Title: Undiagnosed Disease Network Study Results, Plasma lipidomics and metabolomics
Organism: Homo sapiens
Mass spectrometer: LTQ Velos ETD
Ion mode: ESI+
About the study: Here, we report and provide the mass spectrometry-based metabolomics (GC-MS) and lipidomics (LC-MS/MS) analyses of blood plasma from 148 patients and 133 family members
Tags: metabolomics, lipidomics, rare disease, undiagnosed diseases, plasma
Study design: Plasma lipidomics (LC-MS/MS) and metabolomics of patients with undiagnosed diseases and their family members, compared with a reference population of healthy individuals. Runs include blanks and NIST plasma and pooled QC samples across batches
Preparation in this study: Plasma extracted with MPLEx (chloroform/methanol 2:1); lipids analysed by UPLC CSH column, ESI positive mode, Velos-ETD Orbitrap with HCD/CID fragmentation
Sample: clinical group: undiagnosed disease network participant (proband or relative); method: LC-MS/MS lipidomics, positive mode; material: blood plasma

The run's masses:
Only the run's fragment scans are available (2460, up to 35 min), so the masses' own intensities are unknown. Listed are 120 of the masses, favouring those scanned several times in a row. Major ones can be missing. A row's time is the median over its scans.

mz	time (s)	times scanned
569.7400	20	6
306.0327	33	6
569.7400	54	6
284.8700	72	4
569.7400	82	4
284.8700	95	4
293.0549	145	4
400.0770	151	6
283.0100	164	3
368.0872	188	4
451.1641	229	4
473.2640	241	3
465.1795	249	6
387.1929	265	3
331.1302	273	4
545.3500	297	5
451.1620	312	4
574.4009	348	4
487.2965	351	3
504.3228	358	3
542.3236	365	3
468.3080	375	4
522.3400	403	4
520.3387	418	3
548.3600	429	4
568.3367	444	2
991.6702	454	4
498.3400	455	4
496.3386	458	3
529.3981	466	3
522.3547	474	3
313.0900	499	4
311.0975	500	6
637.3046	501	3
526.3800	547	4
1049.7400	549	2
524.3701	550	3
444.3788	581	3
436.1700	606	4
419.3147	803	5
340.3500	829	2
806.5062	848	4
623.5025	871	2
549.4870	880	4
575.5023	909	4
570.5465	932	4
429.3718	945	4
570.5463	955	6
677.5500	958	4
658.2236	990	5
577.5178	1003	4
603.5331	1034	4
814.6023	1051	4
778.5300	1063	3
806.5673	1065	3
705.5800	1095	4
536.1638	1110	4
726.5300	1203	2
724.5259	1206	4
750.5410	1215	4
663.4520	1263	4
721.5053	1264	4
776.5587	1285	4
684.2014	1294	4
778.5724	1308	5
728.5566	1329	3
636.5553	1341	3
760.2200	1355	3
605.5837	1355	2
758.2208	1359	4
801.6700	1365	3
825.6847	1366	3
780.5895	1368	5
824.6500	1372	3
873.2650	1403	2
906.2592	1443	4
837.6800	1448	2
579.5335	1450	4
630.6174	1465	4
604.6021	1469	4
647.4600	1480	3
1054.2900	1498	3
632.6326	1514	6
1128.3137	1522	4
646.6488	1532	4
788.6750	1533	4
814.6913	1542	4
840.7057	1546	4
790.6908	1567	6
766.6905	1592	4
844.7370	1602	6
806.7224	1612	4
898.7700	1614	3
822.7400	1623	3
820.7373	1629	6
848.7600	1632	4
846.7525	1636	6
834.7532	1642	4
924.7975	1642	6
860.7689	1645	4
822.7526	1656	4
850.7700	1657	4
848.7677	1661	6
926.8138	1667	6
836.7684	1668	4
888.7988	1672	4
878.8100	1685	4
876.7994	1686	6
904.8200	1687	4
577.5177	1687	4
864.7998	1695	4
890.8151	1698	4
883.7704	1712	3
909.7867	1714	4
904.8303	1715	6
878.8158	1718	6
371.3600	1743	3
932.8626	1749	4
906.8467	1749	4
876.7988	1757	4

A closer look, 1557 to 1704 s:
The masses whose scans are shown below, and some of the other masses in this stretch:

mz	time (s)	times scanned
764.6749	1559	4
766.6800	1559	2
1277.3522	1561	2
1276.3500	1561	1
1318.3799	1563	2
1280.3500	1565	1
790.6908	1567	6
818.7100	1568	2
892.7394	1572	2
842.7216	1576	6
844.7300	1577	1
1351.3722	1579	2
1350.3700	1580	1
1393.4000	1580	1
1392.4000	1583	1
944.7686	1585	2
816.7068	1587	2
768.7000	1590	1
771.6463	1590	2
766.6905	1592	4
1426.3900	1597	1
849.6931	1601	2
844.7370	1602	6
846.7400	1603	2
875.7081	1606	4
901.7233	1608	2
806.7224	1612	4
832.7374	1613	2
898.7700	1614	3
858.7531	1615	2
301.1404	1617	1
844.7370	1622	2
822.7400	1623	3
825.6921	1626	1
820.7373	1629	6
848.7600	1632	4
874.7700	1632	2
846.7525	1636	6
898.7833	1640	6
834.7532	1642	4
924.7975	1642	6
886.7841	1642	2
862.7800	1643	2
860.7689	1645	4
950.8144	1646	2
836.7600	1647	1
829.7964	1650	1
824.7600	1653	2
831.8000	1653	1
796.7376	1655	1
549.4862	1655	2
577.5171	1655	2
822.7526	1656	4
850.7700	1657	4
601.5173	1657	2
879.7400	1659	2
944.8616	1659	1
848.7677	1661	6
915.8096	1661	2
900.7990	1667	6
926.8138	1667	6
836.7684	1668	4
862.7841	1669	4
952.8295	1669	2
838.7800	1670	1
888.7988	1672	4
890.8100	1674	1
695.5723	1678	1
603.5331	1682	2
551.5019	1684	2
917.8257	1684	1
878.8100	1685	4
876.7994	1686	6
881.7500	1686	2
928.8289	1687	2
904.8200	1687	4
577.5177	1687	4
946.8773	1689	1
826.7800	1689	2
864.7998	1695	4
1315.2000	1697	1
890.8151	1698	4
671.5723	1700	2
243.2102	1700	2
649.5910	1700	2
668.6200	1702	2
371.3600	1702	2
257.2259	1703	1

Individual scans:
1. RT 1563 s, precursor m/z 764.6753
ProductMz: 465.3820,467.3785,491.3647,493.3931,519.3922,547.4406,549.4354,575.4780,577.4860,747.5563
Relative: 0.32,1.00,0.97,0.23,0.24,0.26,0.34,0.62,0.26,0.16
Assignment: Ion formula C47H90NO6+; adduct and structure open. This scan alone may not settle the call. Some main peaks are unassigned, so the spectrum may be mixed.

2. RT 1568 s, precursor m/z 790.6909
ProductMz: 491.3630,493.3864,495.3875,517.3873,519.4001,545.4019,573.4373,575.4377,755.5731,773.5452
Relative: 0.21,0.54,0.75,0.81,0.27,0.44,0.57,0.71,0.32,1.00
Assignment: Ion formula probably C49H92NO6+. Some main peaks are unassigned, so the spectrum may be mixed.

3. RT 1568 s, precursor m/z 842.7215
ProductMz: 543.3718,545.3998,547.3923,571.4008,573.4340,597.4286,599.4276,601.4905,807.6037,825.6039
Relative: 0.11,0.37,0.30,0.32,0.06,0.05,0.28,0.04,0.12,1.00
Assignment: Ion formula C53H96NO6+; adduct and structure open. This scan alone may not settle the call. Some main peaks are unassigned, so the spectrum may be mixed.

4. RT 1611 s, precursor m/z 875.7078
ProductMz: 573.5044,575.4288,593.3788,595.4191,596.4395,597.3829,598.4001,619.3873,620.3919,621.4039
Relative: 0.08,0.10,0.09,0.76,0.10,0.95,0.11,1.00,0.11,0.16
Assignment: Ion formula C55H96NaO6+; adduct and structure open. This scan alone may not settle the call. Some main peaks are unassigned, so the spectrum may be mixed.

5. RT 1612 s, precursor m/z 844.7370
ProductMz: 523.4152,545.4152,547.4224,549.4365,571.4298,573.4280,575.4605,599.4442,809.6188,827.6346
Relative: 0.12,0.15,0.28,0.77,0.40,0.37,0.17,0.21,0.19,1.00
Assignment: Ion formula probably C53H98NO6+. Some main peaks are unassigned, so the spectrum may be mixed.

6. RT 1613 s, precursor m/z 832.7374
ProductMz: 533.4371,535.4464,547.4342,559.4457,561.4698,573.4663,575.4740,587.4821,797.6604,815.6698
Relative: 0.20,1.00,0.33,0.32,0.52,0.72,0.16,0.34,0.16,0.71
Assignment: Ion formula probably C52H98NO6+. Some main peaks are unassigned, so the spectrum may be mixed.

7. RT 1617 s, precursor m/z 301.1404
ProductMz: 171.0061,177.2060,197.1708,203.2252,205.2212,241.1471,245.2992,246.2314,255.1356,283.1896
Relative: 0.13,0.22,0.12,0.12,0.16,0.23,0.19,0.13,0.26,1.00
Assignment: Ion formula probably C16H22NaO4+.

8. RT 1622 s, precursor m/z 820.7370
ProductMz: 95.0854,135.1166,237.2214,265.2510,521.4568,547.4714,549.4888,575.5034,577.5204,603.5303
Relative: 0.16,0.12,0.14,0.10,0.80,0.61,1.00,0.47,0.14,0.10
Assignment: Level 3: TG 48:2 | C51H94O6 | [M+NH4]+. Only the total of carbons and double bonds is known.
Fragment ions: 577.5204 C37H69O4+; 575.5034 C37H67O4+; 549.4888 C35H65O4+; 547.4714 C35H63O4+; 521.4568 C33H61O4+; 237.2214 C16H29O+; 135.1166 C10H15+; 95.0854 C7H11+

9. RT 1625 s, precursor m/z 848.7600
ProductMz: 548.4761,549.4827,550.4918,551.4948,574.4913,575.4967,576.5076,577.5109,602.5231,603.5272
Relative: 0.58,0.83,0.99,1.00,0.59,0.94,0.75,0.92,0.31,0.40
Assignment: Ion formula C53H100NO6+; adduct and structure open. The selected precursor is its M+2 isotope peak.

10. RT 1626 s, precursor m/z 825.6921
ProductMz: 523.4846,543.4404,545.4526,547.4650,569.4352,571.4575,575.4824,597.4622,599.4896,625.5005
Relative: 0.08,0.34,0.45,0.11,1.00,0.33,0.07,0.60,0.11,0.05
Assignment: Elutes with scan 8, and together they fit one molecule, C51H94O6, as [M+NH4]+ there and [M+Na]+ here. That would make the ion C51H94NaO6+.

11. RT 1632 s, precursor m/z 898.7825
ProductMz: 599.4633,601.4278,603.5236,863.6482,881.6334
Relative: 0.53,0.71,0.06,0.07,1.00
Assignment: Ion formula probably C57H104NO6+. This scan alone may not settle the call.

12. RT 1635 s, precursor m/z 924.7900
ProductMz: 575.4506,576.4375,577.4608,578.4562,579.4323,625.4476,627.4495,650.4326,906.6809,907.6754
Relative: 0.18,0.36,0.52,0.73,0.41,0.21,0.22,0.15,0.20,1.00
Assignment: Ion formula C59H104NO6+; adduct and structure open. (p = 0.98) Class: Glycerolipids. The selected precursor is its M+2 isotope peak.

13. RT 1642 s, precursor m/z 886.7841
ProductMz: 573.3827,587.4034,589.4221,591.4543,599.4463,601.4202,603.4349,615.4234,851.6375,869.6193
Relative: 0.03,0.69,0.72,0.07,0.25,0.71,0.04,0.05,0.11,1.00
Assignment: Ion formula probably C56H104NO6+. This scan alone may not settle the call. Some main peaks are unassigned, so the spectrum may be mixed.

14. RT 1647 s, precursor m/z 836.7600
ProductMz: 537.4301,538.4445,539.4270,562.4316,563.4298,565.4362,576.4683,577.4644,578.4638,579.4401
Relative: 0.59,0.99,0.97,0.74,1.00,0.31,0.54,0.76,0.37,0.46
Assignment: Ion formula probably C52H100NO6+. The selected precursor is its M+2 isotope peak.

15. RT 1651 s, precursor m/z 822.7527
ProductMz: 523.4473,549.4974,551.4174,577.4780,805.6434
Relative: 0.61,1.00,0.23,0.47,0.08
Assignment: Ion formula probably C51H100NO6+. Some main peaks are unassigned, so the spectrum may be mixed.

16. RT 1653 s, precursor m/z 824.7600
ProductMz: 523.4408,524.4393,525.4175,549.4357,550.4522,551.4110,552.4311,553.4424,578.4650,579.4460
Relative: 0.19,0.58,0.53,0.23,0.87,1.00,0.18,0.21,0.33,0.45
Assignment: Ion formula probably C51H100NO6+. The selected precursor is its M+2 isotope peak.

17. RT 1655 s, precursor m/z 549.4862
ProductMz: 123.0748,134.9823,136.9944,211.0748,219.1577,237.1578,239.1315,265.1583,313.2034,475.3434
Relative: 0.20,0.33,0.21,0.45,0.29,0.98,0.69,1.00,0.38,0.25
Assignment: Ion formula C35H65O4+; adduct and structure open. This scan alone may not settle the call. Some main peaks are unassigned, so the spectrum may be mixed.

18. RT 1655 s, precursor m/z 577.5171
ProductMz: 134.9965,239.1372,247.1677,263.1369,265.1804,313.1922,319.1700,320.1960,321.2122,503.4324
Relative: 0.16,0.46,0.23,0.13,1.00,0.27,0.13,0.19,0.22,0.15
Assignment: Ion formula C37H69O4+; adduct and structure open. This scan alone may not settle the call.

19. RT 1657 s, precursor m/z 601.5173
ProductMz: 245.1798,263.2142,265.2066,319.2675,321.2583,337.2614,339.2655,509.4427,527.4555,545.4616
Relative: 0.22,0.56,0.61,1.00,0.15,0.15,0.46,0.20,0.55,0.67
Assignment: Ion formula probably C39H69O4+. This scan alone may not settle the call. Some main peaks are unassigned, so the spectrum may be mixed.

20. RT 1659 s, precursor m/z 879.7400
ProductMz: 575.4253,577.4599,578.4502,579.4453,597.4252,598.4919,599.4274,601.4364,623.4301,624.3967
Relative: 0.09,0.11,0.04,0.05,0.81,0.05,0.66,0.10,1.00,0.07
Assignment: Ion formula C55H100NaO6+; adduct and structure open. This scan alone may not settle the call.

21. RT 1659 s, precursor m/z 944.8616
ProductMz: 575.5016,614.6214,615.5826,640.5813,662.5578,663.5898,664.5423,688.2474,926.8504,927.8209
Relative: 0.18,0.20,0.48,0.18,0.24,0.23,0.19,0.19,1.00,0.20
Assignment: Ion formula C60H114NO6+; adduct and structure open.

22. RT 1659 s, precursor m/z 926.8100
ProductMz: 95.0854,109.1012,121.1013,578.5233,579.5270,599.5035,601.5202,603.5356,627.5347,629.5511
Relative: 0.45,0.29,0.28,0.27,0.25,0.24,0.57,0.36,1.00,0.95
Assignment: Ion formula probably C59H108NO6+.
Fragment ions: 629.5511 C41H73O4+; 627.5347 C41H71O4+; 603.5356 C39H71O4+; 601.5202 C39H69O4+; 599.5035 C39H67O4+; 121.1013 C9H13+; 109.1012 C8H13+; 95.0854 C7H11+

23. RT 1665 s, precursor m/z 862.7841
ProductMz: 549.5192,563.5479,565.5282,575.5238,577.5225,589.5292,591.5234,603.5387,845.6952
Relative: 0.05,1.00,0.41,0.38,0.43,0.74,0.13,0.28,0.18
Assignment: Ion formula C54H104NO6+; adduct and structure open.

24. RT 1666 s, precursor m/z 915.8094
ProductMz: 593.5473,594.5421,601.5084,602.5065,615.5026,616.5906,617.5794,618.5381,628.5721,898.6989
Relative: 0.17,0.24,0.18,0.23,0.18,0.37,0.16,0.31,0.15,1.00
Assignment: Ion formula probably C57H107N2O6+. Another ion of the same compound would help confirm this.

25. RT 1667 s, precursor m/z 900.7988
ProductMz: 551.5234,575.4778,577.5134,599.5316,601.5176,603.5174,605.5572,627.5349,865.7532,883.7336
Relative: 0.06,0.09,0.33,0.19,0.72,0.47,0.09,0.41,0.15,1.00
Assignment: Ion formula C57H106NO6+; adduct and structure open.

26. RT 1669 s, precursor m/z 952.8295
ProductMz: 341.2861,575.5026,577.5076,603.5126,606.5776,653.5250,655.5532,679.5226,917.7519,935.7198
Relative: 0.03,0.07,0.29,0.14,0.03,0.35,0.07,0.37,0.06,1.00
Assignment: Ion formula probably C61H110NO6+. This scan alone may not settle the call. Some main peaks are unassigned, so the spectrum may be mixed.

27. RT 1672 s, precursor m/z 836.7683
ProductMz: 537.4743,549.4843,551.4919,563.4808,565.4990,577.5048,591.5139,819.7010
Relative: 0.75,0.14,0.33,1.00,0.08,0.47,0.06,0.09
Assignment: Ion formula C52H102NO6+; adduct and structure open. (p = 0.98). Class: Glycerolipids. This scan alone may not settle the call.
Fragment ions: 577.5048 C36H67NO4+•

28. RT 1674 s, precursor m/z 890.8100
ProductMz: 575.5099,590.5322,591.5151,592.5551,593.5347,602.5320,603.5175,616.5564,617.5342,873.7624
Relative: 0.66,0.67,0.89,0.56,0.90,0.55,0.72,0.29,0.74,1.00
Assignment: Ion formula probably C56H106NO6+. The selected precursor is its M+2 isotope peak.

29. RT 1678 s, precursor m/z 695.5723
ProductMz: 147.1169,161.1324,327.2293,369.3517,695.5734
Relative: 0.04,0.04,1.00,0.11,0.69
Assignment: Probably CE 20:4, C47H76O2, as [M+Na]+. (p = 0.80).
Fragment ions: 695.5734 C47H76NaO2+ (precursor); 369.3517 C27H45+; 327.2293 C20H32NaO2+; 161.1324 C12H17+

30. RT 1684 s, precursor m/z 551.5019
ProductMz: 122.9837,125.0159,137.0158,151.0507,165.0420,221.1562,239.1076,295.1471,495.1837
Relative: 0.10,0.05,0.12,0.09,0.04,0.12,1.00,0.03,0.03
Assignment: Ion formula C35H67O4+; adduct and structure open. This scan alone may not settle the call.

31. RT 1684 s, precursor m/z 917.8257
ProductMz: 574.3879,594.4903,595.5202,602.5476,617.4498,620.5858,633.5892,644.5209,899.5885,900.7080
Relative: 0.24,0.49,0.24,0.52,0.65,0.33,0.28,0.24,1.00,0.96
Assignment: Ion formula probably C57H109N2O6+. This scan alone may not settle the call. Some main peaks are unassigned, so the spectrum may be mixed.

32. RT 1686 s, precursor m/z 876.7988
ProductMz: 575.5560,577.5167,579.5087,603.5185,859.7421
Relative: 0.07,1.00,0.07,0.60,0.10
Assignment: Ion formula probably C55H106NO6+.
Fragment ions: 577.5167 C37H69O4+

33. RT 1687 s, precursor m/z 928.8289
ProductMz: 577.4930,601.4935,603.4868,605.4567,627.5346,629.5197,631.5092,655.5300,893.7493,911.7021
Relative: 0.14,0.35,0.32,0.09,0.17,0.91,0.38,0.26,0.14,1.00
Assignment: Ion formula probably C59H110NO6+. This scan alone may not settle the call. Some main peaks are unassigned, so the spectrum may be mixed.

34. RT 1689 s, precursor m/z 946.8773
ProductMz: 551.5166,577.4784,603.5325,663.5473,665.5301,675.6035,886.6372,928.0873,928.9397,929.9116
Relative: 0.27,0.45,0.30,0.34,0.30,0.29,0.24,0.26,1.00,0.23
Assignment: Ion formula probably C60H116NO6+.

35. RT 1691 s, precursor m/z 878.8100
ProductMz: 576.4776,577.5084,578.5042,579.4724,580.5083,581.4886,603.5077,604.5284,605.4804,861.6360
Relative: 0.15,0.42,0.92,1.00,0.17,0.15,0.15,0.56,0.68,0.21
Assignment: Ion formula probably C55H106NO6+. The selected precursor is its M+2 isotope peak.

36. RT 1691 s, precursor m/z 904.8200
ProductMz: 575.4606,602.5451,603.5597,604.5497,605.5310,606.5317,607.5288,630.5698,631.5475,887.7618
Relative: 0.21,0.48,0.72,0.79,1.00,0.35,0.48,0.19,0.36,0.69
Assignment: Ion formula probably C57H108NO6+. The selected precursor is its M+2 isotope peak.

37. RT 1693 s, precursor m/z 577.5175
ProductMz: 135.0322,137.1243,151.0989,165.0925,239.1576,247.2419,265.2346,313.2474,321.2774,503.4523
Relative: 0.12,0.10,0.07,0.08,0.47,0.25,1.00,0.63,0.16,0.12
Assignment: Ion formula C37H69O4+; adduct and structure open. This scan alone may not settle the call. Some main peaks are unassigned, so the spectrum may be mixed.

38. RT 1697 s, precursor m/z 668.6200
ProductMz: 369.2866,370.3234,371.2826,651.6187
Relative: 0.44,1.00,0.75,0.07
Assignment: Ion formula probably C41H82NO5+. This scan alone may not settle the call.

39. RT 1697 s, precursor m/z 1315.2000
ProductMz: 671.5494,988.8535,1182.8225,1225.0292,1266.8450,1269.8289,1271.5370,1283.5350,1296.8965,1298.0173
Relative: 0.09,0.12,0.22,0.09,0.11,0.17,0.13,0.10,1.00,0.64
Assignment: Ion formula C90H156NO4+; adduct and structure open. Another ion of the same compound would help confirm this. Some main peaks are unassigned, so the spectrum may be mixed.

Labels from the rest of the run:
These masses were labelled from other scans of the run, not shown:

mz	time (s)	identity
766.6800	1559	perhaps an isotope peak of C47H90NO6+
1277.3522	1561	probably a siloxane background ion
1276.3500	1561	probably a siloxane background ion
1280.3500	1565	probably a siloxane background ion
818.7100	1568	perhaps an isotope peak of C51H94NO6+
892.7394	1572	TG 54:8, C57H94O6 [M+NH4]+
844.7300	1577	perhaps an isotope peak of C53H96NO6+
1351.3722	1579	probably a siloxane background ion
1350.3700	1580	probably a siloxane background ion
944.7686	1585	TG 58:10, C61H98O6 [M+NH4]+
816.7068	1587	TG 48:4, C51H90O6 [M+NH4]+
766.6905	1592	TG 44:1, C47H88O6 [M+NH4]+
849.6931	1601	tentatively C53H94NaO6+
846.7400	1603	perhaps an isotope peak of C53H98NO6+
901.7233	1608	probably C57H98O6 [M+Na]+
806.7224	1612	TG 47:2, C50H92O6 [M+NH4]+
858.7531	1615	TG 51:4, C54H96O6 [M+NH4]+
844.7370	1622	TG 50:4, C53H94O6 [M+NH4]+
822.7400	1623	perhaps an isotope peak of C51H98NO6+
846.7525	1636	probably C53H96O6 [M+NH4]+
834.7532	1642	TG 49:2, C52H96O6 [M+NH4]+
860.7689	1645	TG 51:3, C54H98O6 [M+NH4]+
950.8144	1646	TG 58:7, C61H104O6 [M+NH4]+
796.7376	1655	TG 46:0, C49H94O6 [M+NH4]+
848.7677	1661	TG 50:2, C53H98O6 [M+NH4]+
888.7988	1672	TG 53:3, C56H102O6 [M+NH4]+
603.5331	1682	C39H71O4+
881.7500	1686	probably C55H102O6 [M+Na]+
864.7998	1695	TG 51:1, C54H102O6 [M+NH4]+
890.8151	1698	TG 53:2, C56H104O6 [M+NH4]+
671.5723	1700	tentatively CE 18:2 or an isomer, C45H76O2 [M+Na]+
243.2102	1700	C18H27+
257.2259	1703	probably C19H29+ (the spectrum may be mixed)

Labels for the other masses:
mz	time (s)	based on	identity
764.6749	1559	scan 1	probably C47H90NO6+ (the spectrum may be mixed)
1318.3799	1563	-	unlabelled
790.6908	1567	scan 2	tentatively C49H92NO6+ (the spectrum may be mixed)
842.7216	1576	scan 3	probably C53H96NO6+ (the spectrum may be mixed)
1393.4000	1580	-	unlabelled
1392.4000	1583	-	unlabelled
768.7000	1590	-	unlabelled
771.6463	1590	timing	probably [M+Na]+ of the molecule that gives 766.6905 (TG 44:1)
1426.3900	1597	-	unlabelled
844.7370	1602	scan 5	tentatively C53H98NO6+ (the spectrum may be mixed)
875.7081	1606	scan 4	probably C55H96NaO6+ (the spectrum may be mixed)
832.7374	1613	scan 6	tentatively C52H98NO6+ (the spectrum may be mixed)
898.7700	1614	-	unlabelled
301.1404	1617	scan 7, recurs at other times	tentatively C16H22NaO4+ (perhaps background, or a peak's tail)
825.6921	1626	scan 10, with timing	probably [M+Na]+ of the molecule that gives 820.7373 (TG 48:2)
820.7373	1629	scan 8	TG 48:2, C51H94O6 [M+NH4]+
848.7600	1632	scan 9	perhaps an isotope peak of C53H100NO6+
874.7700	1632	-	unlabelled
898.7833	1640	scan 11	tentatively C57H104NO6+
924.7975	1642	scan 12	perhaps an isotope peak of C59H104NO6+
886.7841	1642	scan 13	tentatively C56H104NO6+ (the spectrum may be mixed)
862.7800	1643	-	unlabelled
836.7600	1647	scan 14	perhaps an isotope peak of C52H100NO6+
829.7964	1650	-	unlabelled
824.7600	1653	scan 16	perhaps an isotope peak of C51H100NO6+
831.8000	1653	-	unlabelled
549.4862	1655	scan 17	probably C35H65O4+ (the spectrum may be mixed)
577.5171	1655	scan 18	probably C37H69O4+
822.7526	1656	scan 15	tentatively C51H100NO6+ (the spectrum may be mixed)
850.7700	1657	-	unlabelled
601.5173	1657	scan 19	tentatively C39H69O4+ (the spectrum may be mixed)
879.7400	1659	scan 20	probably C55H100NaO6+
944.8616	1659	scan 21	probably C60H114NO6+
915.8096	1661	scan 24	tentatively C57H107N2O6+
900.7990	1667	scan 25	probably C57H106NO6+
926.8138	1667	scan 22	tentatively C59H108NO6+
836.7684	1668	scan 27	probably C52H102NO6+
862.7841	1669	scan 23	probably C54H104NO6+
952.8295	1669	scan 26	tentatively C61H110NO6+ (the spectrum may be mixed)
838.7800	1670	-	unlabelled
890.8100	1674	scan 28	perhaps an isotope peak of C56H106NO6+
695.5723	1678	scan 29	likely CE 20:4, C47H76O2 [M+Na]+
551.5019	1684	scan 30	probably C35H67O4+
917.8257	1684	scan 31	tentatively C57H109N2O6+ (the spectrum may be mixed)
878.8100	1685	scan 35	perhaps an isotope peak of C55H106NO6+
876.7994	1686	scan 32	tentatively C55H106NO6+
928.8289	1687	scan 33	tentatively C59H110NO6+ (the spectrum may be mixed)
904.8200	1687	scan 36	perhaps an isotope peak of C57H108NO6+
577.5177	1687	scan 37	probably C37H69O4+ (the spectrum may be mixed)
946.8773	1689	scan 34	tentatively C60H116NO6+
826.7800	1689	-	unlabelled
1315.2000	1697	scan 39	probably C90H156NO4+ (the spectrum may be mixed)
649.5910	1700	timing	probably [M+H]+ of the molecule that gives 671.5723 (tentatively CE 18:2 or an isomer)
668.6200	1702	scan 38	tentatively C41H82NO5+
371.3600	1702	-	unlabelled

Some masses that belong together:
- At 1592 s, 2 masses probably come from one molecule, TG 44:1 (C47H88O6): 766.6905 [M+NH4]+ and 771.6463 [M+Na]+.
- At 1629 s, 2 masses probably come from one molecule, TG 48:2 (C51H94O6): 820.7373 [M+NH4]+ and 825.6921 [M+Na]+.
- At 1700 s, 2 masses probably come from one molecule, tentatively CE 18:2 or an isomer (C45H76O2): 671.5723 [M+Na]+ and 649.5910 [M+H]+.